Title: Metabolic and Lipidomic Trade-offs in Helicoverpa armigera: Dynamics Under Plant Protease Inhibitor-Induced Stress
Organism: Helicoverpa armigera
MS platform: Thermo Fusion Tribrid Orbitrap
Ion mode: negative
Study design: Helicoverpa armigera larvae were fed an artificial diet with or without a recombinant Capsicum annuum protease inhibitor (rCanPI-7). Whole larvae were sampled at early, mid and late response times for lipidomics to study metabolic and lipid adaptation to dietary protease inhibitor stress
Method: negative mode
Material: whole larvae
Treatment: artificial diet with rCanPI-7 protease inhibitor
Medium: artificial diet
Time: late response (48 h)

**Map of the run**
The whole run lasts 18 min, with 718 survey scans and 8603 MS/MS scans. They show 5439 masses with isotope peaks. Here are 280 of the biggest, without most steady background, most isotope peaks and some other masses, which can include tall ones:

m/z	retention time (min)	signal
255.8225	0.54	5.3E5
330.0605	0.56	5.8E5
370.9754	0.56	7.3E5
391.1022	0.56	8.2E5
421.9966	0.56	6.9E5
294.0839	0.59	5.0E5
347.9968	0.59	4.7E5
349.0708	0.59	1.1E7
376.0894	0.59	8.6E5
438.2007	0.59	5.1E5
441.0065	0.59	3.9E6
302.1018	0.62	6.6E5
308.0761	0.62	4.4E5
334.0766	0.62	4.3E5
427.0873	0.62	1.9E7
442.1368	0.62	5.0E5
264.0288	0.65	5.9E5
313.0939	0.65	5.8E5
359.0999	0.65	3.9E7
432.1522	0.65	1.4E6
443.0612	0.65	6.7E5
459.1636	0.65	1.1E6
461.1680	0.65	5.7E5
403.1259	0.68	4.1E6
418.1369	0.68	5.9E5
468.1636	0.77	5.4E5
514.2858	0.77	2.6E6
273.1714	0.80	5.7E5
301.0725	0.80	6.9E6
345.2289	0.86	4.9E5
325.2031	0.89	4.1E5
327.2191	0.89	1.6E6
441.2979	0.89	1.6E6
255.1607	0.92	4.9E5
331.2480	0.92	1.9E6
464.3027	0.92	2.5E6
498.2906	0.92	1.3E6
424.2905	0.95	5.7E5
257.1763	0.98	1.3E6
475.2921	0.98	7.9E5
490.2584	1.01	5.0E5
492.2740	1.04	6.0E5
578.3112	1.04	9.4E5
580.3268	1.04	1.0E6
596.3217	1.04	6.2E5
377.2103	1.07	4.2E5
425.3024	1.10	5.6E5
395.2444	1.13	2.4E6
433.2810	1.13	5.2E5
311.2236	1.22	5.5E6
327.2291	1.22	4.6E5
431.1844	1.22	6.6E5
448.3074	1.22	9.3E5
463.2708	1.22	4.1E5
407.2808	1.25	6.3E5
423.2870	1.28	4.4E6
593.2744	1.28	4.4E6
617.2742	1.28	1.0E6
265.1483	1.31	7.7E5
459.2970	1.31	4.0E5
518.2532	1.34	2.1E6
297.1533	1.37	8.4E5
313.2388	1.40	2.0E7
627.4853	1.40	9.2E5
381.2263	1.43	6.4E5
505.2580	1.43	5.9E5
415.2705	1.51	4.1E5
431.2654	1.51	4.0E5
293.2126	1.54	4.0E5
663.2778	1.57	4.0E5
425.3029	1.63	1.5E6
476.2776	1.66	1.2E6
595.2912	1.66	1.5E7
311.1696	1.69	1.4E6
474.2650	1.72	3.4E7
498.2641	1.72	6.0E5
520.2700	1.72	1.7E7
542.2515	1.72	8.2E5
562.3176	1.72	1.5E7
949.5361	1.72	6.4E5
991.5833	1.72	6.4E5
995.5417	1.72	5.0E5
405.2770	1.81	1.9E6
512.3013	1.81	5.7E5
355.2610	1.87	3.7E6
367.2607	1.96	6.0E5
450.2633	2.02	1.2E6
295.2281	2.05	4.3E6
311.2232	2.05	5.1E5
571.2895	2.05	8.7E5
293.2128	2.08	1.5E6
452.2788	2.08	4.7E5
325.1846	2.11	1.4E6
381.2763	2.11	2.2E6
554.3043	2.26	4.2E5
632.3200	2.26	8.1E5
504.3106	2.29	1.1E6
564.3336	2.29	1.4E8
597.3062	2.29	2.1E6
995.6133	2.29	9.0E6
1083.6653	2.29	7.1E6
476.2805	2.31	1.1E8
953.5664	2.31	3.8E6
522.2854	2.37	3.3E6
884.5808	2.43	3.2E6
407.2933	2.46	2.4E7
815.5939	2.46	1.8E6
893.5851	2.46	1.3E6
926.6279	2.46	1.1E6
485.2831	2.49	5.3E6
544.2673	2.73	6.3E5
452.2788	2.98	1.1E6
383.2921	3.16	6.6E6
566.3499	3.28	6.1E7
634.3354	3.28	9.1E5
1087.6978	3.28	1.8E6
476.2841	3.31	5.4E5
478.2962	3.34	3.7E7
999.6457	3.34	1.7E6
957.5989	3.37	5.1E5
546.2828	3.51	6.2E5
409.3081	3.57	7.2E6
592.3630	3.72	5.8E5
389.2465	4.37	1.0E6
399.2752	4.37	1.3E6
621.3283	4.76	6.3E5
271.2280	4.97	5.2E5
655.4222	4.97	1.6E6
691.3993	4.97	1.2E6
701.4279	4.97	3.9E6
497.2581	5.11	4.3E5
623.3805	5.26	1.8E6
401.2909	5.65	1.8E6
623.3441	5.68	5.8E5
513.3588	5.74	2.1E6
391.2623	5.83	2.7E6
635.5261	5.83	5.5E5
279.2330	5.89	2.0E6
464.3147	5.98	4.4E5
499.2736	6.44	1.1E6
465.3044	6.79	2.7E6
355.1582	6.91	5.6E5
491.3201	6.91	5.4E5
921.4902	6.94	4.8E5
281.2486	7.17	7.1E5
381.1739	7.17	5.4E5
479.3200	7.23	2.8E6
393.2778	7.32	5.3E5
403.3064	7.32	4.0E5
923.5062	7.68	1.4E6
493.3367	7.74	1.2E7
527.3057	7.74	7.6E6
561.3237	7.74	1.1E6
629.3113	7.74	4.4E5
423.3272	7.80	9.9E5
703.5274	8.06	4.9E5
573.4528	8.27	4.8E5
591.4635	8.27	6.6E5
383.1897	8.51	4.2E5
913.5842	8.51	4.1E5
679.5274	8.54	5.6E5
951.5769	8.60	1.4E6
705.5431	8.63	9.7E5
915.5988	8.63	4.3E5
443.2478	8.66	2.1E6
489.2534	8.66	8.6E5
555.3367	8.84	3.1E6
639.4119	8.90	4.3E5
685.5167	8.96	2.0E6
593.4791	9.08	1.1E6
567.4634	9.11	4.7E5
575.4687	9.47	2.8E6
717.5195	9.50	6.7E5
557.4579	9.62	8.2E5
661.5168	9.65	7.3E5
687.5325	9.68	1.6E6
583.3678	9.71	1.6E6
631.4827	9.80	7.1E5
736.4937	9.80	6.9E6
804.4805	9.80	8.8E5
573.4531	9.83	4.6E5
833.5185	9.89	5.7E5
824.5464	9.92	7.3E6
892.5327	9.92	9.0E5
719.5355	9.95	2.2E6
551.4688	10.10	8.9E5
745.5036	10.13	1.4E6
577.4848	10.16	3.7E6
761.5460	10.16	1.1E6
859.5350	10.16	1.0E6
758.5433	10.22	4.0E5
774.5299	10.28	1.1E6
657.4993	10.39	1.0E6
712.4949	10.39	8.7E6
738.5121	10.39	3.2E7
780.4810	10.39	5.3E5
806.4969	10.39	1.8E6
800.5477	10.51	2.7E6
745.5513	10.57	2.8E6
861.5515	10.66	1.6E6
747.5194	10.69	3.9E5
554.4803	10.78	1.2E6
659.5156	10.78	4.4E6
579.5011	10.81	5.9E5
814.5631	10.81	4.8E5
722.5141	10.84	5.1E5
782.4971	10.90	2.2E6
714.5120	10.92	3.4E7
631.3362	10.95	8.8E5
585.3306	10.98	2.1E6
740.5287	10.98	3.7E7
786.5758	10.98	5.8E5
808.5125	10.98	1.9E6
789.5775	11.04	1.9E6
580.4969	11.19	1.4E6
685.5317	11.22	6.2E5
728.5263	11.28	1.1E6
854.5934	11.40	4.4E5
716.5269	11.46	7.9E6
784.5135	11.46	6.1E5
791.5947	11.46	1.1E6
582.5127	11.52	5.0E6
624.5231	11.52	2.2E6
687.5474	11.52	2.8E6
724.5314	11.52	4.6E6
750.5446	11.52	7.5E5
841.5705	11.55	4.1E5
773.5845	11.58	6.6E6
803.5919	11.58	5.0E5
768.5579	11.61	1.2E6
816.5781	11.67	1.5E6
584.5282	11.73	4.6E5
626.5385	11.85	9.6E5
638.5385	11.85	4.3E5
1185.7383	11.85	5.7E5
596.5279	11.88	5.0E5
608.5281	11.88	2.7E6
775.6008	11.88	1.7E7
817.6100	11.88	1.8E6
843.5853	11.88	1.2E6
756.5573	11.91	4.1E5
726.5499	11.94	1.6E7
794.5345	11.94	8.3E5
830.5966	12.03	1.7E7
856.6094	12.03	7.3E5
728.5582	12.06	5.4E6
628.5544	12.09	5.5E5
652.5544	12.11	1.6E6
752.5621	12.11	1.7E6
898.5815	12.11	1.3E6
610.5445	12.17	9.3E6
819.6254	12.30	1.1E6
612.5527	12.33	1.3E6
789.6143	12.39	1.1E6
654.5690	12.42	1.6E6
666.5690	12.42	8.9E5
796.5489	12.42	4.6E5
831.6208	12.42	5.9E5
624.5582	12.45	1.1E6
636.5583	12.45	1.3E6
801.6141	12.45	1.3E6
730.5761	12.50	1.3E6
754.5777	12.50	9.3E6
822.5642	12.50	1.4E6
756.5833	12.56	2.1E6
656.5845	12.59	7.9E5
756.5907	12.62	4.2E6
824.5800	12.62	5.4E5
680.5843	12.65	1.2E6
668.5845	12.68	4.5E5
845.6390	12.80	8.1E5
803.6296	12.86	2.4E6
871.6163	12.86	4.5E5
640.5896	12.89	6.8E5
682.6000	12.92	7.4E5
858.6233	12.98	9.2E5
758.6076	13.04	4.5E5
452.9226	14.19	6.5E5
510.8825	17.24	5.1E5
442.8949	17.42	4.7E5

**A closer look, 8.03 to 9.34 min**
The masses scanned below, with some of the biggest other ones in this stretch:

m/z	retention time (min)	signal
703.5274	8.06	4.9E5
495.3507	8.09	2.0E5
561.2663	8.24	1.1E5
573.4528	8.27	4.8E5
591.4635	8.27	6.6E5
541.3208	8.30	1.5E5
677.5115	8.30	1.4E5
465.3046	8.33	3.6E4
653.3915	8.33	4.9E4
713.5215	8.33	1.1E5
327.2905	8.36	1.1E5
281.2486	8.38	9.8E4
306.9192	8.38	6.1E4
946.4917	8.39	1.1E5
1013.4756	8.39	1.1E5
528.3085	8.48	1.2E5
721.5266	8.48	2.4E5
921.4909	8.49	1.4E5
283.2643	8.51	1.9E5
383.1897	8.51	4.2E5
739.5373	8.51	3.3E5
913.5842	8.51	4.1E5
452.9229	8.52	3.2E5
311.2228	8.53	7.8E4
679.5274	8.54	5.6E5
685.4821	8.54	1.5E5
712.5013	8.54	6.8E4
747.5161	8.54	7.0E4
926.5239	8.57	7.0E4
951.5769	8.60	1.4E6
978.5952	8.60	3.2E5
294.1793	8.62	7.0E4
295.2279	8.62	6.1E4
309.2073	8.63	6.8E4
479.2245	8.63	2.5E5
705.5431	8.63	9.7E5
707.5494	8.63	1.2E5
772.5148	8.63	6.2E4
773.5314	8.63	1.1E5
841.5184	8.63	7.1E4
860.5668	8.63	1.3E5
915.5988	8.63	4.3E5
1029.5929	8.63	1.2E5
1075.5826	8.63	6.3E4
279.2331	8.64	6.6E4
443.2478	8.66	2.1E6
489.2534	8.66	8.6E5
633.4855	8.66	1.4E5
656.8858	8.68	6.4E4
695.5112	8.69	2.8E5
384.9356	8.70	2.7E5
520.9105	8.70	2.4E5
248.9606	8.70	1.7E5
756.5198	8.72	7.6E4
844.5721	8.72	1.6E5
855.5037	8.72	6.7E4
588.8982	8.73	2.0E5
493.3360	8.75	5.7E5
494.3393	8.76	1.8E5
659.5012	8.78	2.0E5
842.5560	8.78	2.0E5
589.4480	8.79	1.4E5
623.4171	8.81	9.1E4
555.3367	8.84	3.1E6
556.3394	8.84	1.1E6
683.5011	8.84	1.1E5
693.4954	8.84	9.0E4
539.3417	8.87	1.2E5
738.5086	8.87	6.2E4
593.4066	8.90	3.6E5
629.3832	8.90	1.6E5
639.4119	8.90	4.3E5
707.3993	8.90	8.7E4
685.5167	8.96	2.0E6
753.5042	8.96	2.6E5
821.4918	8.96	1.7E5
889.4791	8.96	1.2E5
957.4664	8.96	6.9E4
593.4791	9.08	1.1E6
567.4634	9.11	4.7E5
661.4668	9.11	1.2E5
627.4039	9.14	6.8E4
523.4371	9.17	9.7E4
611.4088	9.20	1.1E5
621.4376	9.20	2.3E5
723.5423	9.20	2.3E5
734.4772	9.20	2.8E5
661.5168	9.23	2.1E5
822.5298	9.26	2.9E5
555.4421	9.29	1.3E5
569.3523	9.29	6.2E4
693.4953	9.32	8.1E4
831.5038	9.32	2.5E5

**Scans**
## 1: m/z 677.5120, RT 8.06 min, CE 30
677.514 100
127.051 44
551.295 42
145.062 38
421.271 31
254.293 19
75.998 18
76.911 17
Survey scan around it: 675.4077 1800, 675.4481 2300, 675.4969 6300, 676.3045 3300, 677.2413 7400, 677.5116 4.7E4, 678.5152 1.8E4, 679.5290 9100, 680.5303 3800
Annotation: Ion C39H69N2O7-, likely [M-H]- of C39H70N2O7; structure open. Estimated probability 0.78. Class: Carboxylic acids and derivatives. A better scan would help confirm this.
Annotated peaks:
- 127.051 C5H7N2O2-
- 145.062 C5H9N2O3-
- 421.271 C23H37N2O5-
- 677.514 C39H69N2O7- precursor

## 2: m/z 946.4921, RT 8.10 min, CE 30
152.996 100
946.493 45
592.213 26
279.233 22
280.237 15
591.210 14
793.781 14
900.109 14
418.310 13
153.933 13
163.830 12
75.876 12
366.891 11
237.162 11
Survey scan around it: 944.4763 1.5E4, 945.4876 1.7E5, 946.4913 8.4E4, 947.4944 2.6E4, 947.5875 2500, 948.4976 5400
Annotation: Tentatively DLCL 38:7, CCC=CCC=CCC=CCC=CCC=CCCCC(=O)OCC(O)COP(=O)(O)OCC(O)COP(=O)(O)OCC(O)COC(=O)CCCCCCCCC=CC=CCCCCC or a related isomer (C47H80O15P2, [M-H]-). What was isolated is the M+1 isotope of that ion. Estimated probability 0.70.

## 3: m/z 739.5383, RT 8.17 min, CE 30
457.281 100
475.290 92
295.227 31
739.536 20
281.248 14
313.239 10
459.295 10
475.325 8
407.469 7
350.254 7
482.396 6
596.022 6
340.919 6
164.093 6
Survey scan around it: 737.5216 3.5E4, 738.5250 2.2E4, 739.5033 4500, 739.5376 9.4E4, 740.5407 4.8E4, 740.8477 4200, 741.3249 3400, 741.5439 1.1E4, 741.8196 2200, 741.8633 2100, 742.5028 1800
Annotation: Ion C42H75O10-, likely [M-H]- of C42H76O10; structure open. Estimated probability 0.93.
Annotated peaks:
- 281.248 C18H33O2-
- 295.227 C18H31O3-
- 313.239 C18H33O4-
- 457.281 C24H41O8-
- 459.295 C24H43O8-
- 475.290 C24H43O9-
- 475.325 C25H47O8-
- 739.536 C42H75O10- precursor

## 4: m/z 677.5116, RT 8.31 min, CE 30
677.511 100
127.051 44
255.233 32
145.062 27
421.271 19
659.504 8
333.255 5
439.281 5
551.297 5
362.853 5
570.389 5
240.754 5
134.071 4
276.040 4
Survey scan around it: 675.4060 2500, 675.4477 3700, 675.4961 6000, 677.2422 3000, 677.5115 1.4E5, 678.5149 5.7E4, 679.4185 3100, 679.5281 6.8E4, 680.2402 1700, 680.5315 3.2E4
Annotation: Best ion formula, uncertain: C39H69N2O7-. Estimated probability 0.84. Class: Carboxylic acids and derivatives.
Annotated peaks:
- 127.051 C5H7N2O2-
- 145.062 C5H9N2O3-
- 255.233 C16H31O2-
- 333.255 C20H33N2O2-
- 421.271 C23H37N2O5-
- 439.281 C23H39N2O6-
- 659.504 C39H67N2O6- (H2O lost)
- 677.511 C39H69N2O7- precursor

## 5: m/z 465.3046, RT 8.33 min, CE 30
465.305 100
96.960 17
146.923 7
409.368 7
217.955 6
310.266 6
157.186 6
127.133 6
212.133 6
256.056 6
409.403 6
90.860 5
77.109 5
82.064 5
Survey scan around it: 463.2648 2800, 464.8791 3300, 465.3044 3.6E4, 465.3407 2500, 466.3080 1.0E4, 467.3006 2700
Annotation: Tentatively cholesterol sulfate, CC(C)CCCC(C)C1CCC2C3CC=C4CC(OS(=O)(=O)O)CCC4(C)C3CCC12C or a related isomer (C27H46O4S, [M-H]-).

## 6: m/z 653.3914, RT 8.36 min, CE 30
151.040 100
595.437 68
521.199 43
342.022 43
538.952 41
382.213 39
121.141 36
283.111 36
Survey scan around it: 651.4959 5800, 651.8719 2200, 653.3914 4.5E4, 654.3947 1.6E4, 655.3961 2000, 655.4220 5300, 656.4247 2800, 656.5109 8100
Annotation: Best ion formula, uncertain: C35H57O11-. Much of the strong signal is not assigned to this ion.

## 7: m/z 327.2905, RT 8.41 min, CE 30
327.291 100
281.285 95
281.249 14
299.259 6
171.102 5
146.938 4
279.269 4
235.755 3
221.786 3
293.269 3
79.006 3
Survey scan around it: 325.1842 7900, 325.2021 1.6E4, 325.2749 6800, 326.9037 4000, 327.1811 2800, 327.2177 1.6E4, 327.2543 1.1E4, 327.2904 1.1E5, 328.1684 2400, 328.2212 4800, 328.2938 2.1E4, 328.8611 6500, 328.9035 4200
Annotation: Ion formula C20H39O3-; adduct and structure open. Estimated probability 1.00. Class: Fatty Acyls.
Annotated peaks:
- 171.102 C9H15O3-
- 279.269 C19H35O- (CH4O2 lost)
- 281.249 C18H33O2- (C2H6O lost)
- 281.285 C19H37O- (CH2O2 lost)
- 299.259 C18H35O3- (C2H4 lost)
- 327.291 C20H39O3- precursor

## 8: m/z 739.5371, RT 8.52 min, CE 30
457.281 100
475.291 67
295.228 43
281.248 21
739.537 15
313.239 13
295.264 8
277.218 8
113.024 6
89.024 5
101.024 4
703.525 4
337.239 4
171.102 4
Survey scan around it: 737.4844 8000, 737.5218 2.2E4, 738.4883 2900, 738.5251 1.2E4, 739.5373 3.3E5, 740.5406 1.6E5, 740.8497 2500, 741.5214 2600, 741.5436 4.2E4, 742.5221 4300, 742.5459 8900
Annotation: Ion formula C42H75O10-; adduct and structure open. Estimated probability 0.96.
Annotated peaks:
- 89.024 C3H5O3-
- 101.024 C4H5O3-
- 113.024 C5H5O3-
- 277.218 C18H29O2-
- 281.248 C18H33O2-
- 295.228 C18H31O3-
- 295.264 C19H35O2-
- 313.239 C18H33O4-
- 457.281 C24H41O8-
- 475.291 C24H43O9-
- 739.537 C42H75O10- precursor

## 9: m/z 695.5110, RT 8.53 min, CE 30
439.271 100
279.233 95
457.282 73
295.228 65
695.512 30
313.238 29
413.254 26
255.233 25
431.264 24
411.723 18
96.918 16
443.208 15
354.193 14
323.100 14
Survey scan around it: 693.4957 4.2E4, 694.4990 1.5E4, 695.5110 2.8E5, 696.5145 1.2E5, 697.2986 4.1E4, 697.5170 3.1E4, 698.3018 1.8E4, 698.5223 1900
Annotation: Best ion formula, uncertain: C40H71O9-. Another ion of the same compound would help confirm this. Estimated probability 0.73.
Annotated peaks:
- 255.233 C16H31O2-
- 279.233 C18H31O2-
- 295.228 C18H31O3-
- 313.238 C18H33O4-
- 413.254 C22H37O7-
- 431.264 C22H39O8-
- 439.271 C24H39O7-
- 457.282 C24H41O8-
- 695.512 C40H71O9- precursor

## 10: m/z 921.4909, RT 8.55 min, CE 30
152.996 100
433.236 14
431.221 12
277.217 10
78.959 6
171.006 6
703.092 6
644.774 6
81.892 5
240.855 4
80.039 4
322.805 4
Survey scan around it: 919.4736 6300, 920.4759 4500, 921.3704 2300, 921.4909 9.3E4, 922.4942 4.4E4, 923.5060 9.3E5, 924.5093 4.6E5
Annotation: Tentatively CCC=CC=CC=CCCCCCCCCCC(=O)OCC(O)COP(=O)(O)OCC(O)COP(=O)(O)OCC(O)COC(=O)CCCCCCCCC=CC=CCCCCC or a related isomer (C45H80O15P2, [M-H]-). Estimated probability 0.52. Class: Glycerophospholipids.
Annotated peaks:
- 78.959 O3P-
- 152.996 C3H6O5P-
- 171.006 C3H8O6P-
- 277.217 C18H29O2-
Candidates for C45H80O15P2 [M-H]-, with the chance of each:
- CCC=CC=CC=CCCCCCCCCCC(=O)OCC(O)COP(=O)(O)OCC(O)COP(=O)(O)OCC(O)COC(=O)CCCCCCCCC=CC=CCCCCC: 42%
- other: 58%

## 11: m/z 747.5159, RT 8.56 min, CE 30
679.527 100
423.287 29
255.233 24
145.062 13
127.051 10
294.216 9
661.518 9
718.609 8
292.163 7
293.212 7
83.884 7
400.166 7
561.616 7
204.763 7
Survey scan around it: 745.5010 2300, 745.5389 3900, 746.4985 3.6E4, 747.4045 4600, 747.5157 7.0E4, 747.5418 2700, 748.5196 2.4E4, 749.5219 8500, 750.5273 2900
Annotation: Best ion formula, uncertain: C40H72N2NaO9-. Another ion of the same compound would help confirm this. Estimated probability 0.63.
Annotated peaks:
- 127.051 C5H7N2O2-
- 145.062 C5H9N2O3-
- 255.233 C16H31O2-

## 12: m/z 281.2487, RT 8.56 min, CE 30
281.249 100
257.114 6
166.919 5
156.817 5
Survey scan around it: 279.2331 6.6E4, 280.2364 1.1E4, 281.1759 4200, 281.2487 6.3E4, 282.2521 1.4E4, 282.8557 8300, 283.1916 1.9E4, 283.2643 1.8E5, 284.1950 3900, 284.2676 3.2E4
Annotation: Best ion formula, uncertain: C18H33O2-.

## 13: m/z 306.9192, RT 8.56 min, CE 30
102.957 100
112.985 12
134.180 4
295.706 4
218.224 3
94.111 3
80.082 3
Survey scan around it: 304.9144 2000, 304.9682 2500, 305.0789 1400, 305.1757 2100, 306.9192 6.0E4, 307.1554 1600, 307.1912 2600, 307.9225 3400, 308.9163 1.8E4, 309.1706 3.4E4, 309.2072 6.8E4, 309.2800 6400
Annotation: Reads as inorganic or metal-containing ion. Estimated probability 0.65.

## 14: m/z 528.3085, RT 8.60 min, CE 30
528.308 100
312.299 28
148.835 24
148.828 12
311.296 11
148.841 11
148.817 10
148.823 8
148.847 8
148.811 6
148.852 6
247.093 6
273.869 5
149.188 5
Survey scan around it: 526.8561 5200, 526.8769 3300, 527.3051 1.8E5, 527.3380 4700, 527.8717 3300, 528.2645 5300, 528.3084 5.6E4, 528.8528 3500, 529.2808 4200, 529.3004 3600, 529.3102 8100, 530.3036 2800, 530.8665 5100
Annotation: Best ion formula, uncertain: C28H47O7S-. What was isolated is the M+1 isotope of that ion.

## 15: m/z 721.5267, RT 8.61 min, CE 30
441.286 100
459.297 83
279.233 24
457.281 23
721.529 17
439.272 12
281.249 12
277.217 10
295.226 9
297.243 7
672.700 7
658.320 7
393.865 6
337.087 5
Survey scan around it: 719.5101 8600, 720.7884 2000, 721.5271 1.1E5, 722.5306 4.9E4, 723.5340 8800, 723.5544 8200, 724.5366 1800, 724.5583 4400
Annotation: Best ion formula, uncertain: C42H73O9-. Estimated probability 0.56.
Annotated peaks:
- 277.217 C18H29O2-
- 279.233 C18H31O2-
- 281.249 C18H33O2-
- 295.226 C18H31O3-
- 297.243 C18H33O3-
- 439.272 C24H39O7-
- 441.286 C24H41O7-
- 457.281 C24H41O8-
- 459.297 C24H43O8-
- 721.529 C42H73O9- precursor

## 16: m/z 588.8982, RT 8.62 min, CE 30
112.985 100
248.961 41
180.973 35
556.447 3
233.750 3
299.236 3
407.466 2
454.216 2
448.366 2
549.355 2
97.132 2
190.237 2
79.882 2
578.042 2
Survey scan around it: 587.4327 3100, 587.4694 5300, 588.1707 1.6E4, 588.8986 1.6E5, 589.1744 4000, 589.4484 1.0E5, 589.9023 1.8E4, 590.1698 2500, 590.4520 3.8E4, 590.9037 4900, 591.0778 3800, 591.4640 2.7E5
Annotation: Reads as inorganic or metal-containing ion. Estimated probability 0.80.

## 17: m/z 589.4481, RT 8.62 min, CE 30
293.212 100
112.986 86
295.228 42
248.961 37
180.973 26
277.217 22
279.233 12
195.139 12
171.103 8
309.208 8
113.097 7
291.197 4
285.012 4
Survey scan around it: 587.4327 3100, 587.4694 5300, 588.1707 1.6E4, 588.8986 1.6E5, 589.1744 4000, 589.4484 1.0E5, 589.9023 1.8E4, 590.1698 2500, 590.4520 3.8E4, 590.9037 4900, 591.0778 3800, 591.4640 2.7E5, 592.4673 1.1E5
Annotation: Best ion formula, uncertain: C34H62NaO6-. Another ion of the same compound would help confirm this. Estimated probability 0.84. The spectrum may be mixed.
Annotated peaks:
- 112.986 C2H2NaO4-
- 113.097 C7H13O-
- 171.103 C9H15O3-
- 195.139 C12H19O2-
- 277.217 C18H29O2-
- 279.233 C18H31O2-
- 291.197 C18H27O3-
- 293.212 C18H29O3-
- 295.228 C18H31O3-
- 309.208 C18H29O4-

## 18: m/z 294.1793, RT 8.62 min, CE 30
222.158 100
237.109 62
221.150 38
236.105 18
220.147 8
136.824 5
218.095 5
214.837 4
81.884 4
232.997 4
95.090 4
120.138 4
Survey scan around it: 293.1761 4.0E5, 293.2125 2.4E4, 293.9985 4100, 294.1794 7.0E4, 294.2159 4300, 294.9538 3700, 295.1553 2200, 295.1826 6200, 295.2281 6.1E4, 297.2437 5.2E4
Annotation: Ion formula C17H25O4-; adduct and structure open. What was isolated is the M+1 isotope of that ion.

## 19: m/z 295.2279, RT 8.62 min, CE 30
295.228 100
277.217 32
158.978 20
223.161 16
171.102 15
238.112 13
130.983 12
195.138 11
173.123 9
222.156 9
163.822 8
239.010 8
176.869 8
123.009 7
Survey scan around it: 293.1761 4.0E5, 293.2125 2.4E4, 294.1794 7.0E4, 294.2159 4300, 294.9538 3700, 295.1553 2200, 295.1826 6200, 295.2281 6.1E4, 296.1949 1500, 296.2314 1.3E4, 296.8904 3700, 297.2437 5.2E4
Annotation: Ion formula C18H31O3-; adduct and structure open.

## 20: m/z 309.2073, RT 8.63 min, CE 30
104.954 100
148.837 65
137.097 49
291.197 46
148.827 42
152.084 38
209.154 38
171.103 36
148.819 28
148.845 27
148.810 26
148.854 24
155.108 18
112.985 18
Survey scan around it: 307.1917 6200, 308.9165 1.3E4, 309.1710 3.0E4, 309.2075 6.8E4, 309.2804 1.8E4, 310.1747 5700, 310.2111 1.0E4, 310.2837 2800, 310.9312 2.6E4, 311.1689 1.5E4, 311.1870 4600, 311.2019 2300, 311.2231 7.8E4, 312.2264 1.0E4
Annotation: Ion formula C18H29O4-; adduct and structure open.

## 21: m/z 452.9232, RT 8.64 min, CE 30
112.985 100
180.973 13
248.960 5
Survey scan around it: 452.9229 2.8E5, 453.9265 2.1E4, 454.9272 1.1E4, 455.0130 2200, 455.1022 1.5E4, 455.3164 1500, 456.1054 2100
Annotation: Likely salt cluster ion: C7H7O14Na6-. Estimated probability 0.96.

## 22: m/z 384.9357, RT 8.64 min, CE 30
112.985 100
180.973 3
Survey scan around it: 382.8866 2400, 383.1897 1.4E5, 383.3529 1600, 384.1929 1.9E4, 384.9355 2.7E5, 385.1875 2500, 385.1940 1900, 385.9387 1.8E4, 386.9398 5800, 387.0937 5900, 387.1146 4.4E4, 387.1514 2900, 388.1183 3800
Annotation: Likely salt cluster ion: C6O6F9Na2-. Estimated probability 0.96.

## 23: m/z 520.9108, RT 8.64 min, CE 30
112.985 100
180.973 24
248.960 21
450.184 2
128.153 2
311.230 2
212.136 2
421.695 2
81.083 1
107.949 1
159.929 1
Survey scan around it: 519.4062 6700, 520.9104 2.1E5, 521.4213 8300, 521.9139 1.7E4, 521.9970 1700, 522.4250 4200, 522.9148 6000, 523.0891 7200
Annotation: Reads as inorganic or metal-containing ion. Estimated probability 0.80.

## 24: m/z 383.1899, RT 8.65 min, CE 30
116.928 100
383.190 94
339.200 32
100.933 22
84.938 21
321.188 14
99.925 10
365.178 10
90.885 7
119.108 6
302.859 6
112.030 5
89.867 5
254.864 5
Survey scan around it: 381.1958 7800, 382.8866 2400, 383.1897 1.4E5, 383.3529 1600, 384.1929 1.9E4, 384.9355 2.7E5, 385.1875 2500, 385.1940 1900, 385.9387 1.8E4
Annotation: Neutral losses: CO2 to 339.200.

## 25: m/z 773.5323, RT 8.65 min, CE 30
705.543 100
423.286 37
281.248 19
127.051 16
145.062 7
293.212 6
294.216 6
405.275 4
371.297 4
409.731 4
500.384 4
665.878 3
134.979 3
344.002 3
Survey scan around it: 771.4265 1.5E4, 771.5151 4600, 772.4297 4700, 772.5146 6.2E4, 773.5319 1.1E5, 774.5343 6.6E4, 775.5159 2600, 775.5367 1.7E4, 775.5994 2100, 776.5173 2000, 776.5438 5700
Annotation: Best ion formula, uncertain: C42H74N2NaO9-. Another ion of the same compound would help confirm this. Estimated probability 0.80.
Annotated peaks:
- 127.051 C5H7N2O2-
- 145.062 C5H9N2O3-

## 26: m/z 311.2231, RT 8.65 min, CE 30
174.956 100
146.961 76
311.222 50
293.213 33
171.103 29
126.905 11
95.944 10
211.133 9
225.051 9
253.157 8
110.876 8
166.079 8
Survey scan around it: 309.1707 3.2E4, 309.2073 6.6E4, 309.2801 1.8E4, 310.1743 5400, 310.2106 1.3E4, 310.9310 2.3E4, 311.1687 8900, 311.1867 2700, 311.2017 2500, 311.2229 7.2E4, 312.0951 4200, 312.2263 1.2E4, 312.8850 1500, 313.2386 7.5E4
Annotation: Best ion formula, uncertain: C18H31O4-. Much of the strong signal is not assigned to this ion.

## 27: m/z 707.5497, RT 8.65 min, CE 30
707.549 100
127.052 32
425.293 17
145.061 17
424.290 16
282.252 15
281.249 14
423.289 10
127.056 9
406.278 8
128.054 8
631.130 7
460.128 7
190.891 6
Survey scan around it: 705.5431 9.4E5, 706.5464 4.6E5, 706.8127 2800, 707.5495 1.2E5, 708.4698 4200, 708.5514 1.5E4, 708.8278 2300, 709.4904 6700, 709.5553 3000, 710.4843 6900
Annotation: Best ion formula, uncertain: C41H73N2O7-. What was isolated is the M+2 isotope of that ion. Estimated probability 0.73.

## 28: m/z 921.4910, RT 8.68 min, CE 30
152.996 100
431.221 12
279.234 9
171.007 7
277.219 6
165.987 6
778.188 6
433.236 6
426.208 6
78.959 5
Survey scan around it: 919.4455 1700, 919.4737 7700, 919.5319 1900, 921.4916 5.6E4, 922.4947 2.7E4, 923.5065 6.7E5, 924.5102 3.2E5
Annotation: Tentatively CCC=CC=CC=CCCCCCCCCCC(=O)OCC(O)COP(=O)(O)OCC(O)COP(=O)(O)OCC(O)COC(=O)CCCCCCCCC=CC=CCCCCC or a related isomer (C45H80O15P2, [M-H]-). Estimated probability 0.52. Class: Glycerophospholipids.
Annotated peaks:
- 78.959 O3P-
- 152.996 C3H6O5P-
- 171.007 C3H8O6P-
- 279.234 C18H31O2-
Candidates for C45H80O15P2 [M-H]-, with the chance of each:
- CCC=CC=CC=CCCCCCCCCCC(=O)OCC(O)COP(=O)(O)OCC(O)COP(=O)(O)OCC(O)COC(=O)CCCCCCCCC=CC=CCCCCC: 42%
- other: 58%

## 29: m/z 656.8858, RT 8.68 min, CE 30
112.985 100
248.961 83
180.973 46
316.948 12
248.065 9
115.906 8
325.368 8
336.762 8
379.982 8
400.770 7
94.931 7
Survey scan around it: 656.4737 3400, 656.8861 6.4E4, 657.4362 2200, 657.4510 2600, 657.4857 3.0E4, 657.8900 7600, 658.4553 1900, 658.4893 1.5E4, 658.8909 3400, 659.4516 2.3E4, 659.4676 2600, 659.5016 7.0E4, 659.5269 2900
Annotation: Reads as inorganic or metal-containing ion. Estimated probability 0.80.

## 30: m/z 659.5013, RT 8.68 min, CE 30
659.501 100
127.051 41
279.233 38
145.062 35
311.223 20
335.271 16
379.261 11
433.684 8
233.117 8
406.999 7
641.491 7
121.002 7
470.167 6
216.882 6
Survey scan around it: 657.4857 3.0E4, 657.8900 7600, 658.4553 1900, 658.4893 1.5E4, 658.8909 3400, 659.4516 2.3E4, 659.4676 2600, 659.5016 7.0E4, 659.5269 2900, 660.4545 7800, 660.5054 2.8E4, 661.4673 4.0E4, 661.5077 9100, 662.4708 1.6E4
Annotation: Best ion formula, uncertain: C39H67N2O6-. Estimated probability 0.89.
Annotated peaks:
- 127.051 C5H7N2O2-
- 145.062 C5H9N2O3-
- 233.117 C14H17O3-
- 279.233 C18H31O2-
- 311.223 C18H31O4-
- 335.271 C20H35N2O2-
- 379.261 C21H35N2O4-
- 641.491 C39H65N2O5- (H2O lost)
- 659.501 C39H67N2O6- precursor

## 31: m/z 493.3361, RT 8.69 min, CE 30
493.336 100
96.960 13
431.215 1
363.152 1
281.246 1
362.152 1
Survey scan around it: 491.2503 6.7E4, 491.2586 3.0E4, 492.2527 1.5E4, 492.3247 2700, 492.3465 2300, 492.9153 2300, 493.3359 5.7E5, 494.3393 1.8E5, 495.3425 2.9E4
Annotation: Likely beta-Sitosteryl sulfate, CCC(CCC(C)C1CCC2C3CC=C4CC(OS(=O)(=O)O)CCC4(C)C3CCC12C)C(C)C or a close isomer (C29H50O4S, [M-H]-). A better scan would help confirm this. Estimated probability 0.76.
Annotated peaks:
- 96.960 HO4S-
- 493.336 C29H49O4S- precursor
Candidates for C29H50O4S [M-H]-, with the chance of each:
- beta-Sitosteryl sulfate, CCC(CCC(C)C1CCC2C3CC=C4CC(OS(=O)(=O)O)CCC4(C)C3CCC12C)C(C)C: 34%
- CCC(CCC(C)C1CCC2C3=CCC4CC(OS(=O)(=O)O)CCC4(C)C3CCC21C)C(C)C: 11%
- CC(C)CCCC(C)C1CCC2(C)C3CC=C4CC(OS(=O)(=O)O)CCC4(C)C3(C)CCC12C: 6%
- CCC(CCC(C)C1CCC2C3C=CC4CC(OS(=O)(=O)O)CCC4(C)C3CCC12C)C(C)C: 4%
- other: 45%

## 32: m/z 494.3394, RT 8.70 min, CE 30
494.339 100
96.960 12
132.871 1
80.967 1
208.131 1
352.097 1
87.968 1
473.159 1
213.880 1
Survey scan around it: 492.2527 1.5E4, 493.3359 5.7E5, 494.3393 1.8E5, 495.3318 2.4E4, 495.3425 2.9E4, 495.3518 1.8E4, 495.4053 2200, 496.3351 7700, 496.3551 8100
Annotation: Likely beta-Sitosteryl sulfate, CCC(CCC(C)C1CCC2C3CC=C4CC(OS(=O)(=O)O)CCC4(C)C3CCC12C)C(C)C or a close isomer (C29H50O4S, [M-H]-). Estimated probability 0.78. Class: Steroids and steroid derivatives. What was isolated is the M+1 isotope of that ion.

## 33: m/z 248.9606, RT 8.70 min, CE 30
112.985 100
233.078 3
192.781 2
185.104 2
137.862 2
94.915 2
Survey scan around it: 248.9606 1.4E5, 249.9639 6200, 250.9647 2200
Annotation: Reads as inorganic or metal-containing ion. Estimated probability 0.65.

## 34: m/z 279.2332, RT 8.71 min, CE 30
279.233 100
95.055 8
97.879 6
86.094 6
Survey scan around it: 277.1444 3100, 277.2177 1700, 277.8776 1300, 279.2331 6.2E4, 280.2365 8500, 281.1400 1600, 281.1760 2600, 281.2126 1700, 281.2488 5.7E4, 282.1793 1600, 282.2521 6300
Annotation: Best ion formula, uncertain: C18H31O2-. Possibly formed in the source.

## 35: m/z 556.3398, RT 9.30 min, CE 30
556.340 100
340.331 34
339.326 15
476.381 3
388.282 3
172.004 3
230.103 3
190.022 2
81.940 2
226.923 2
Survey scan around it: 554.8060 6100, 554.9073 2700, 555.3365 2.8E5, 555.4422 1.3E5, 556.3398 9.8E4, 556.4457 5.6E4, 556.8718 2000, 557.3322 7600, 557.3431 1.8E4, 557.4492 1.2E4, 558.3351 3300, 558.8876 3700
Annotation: Ion formula C30H51O7S-; adduct and structure open. What was isolated is the M+1 isotope of that ion.

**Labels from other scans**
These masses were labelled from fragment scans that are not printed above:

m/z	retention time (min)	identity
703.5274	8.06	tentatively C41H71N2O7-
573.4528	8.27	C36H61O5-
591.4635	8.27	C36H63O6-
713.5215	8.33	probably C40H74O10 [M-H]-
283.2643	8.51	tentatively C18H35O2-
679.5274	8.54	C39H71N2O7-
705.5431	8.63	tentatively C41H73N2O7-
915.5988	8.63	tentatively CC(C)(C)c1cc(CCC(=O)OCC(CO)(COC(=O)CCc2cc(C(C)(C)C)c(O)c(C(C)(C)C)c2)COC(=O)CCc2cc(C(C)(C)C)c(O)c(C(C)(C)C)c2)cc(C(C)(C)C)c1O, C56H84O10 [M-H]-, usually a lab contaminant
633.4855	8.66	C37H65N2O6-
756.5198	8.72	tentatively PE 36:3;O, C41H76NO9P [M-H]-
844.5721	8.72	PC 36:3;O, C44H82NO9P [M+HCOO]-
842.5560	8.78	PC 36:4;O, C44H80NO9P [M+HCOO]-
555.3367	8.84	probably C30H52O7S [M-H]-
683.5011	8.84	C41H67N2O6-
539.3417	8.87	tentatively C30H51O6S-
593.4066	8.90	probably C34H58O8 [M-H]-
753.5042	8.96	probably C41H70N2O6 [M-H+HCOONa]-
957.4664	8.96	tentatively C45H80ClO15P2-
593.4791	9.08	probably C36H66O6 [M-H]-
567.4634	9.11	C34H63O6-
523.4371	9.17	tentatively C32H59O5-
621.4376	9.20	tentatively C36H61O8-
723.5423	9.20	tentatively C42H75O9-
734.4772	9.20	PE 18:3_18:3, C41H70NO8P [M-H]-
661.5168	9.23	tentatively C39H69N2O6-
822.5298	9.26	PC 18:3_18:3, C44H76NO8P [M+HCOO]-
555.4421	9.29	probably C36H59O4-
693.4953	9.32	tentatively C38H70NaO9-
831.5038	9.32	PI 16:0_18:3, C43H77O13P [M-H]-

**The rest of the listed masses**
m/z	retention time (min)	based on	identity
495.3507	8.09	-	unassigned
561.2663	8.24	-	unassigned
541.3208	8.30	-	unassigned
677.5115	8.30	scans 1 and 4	probably C39H70N2O7 [M-H]-
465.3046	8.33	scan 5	tentatively cholesterol sulfate or an isomer, C27H46O4S [M-H]-
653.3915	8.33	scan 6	tentatively C35H57O11- (the spectrum may be mixed)
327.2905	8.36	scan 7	C20H39O3-
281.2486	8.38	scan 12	tentatively C18H33O2-
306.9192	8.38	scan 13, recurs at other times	probably an inorganic or metal-containing ion (perhaps background, or a peak's tail)
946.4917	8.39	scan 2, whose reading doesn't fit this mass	unassigned
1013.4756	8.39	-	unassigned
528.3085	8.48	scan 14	perhaps an isotope peak of C28H47O7S-
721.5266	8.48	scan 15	tentatively C42H73O9-
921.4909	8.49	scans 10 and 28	tentatively CCC=CC=CC=CCCCCCCCCCC(=O)OCC(O)COP(=O)(O)OCC(O)COP(=O)(O)OCC(O)COC(=O)CCCCCCCCC=CC=CCCCCC or an isomer, C45H80O15P2 [M-H]-
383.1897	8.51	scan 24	unassigned
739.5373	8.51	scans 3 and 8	probably C42H76O10 [M-H]-
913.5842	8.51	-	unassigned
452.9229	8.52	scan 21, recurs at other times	probably a salt cluster ion (perhaps background, or a peak's tail)
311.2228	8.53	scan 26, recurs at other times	tentatively C18H31O4- (the spectrum may be mixed) (perhaps background, or a peak's tail)
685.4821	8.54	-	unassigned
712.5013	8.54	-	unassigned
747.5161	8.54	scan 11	tentatively C40H72N2NaO9-
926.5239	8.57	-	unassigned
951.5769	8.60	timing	probably [M+Cl]- of the molecule that gives 915.5988 (C56H84O10), usually a lab contaminant
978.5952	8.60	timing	probably [M+NO3]- of the molecule that gives 915.5988 (C56H84O10), usually a lab contaminant
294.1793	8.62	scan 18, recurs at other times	perhaps an isotope peak of C17H25O4- (perhaps background, or a peak's tail)
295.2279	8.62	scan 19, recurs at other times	probably C18H31O3- (perhaps background, or a peak's tail)
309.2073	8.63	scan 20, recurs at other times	probably C18H29O4- (perhaps background, or a peak's tail)
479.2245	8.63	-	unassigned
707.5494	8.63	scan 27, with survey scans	probably an isotope peak of 705.5431
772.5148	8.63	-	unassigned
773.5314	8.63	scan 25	tentatively C42H74N2NaO9-
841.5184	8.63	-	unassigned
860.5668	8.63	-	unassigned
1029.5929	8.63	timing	probably [M+CF3COO]- of the molecule that gives 915.5988 (C56H84O10), usually a lab contaminant
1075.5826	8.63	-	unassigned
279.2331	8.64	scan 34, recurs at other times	tentatively C18H31O2- (perhaps background, or a peak's tail)
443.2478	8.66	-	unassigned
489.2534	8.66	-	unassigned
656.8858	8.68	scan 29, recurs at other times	probably an inorganic or metal-containing ion (perhaps background, or a peak's tail)
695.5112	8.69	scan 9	tentatively C40H71O9-
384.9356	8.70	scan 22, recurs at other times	probably a salt cluster ion (perhaps background, or a peak's tail)
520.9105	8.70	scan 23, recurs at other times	probably an inorganic or metal-containing ion (perhaps background, or a peak's tail)
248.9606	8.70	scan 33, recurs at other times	probably an inorganic or metal-containing ion (perhaps background, or a peak's tail)
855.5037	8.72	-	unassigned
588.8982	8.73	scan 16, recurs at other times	probably an inorganic or metal-containing ion (perhaps background, or a peak's tail)
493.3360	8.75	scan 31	likely beta-Sitosteryl sulfate or an isomer, C29H50O4S [M-H]-
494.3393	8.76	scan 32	perhaps an isotope peak of C29H49O4S-
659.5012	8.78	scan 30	tentatively C39H67N2O6-
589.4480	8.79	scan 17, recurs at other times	tentatively C34H62NaO6- (the spectrum may be mixed) (perhaps background, or a peak's tail)
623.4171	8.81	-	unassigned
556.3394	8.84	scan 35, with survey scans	probably an isotope peak of 555.3367
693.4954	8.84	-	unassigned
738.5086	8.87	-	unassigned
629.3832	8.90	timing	probably [M+Cl]- of the molecule that gives 593.4066 (C34H58O8)
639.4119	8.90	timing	probably [M+HCOO]- of the molecule that gives 593.4066 (C34H58O8)
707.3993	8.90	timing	probably [M+CF3COO]- of the molecule that gives 593.4066 (C34H58O8)
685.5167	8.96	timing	probably [M-H]- of the molecule that gives 753.5042 (C41H70N2O6)
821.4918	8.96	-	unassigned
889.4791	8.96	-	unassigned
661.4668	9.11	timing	probably [M-H+HCOONa]- of the molecule that gives 593.4791 (C36H66O6)
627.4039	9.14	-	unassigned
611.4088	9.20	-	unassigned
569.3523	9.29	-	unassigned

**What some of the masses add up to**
- At 8.63 min, 4 masses probably come from one molecule, tentatively CC(C)(C)c1cc(CCC(=O)OCC(CO)(COC(=O)CCc2cc(C(C)(C)C)c(O)c(C(C)(C)C)c2)COC(=O)CCc2cc(C(C)(C)C)c(O)c(C(C)(C)C)c2)cc(C(C)(C)C)c1O (C56H84O10), usually a lab contaminant: 915.5988 [M-H]-, 951.5769 [M+Cl]-, 978.5952 [M+NO3]- and 1029.5929 [M+CF3COO]-.
- At 8.90 min, 4 masses probably come from one molecule, C34H58O8: 593.4066 [M-H]-, 639.4119 [M+HCOO]-, 629.3832 [M+Cl]- and 707.3993 [M+CF3COO]-.
- At 8.96 min, 2 masses probably come from one molecule, C41H70N2O6: 753.5042 [M-H+HCOONa]- and 685.5167 [M-H]-.
- At 9.08 min, 2 masses probably come from one molecule, C36H66O6: 593.4791 [M-H]- and 661.4668 [M-H+HCOONa]-.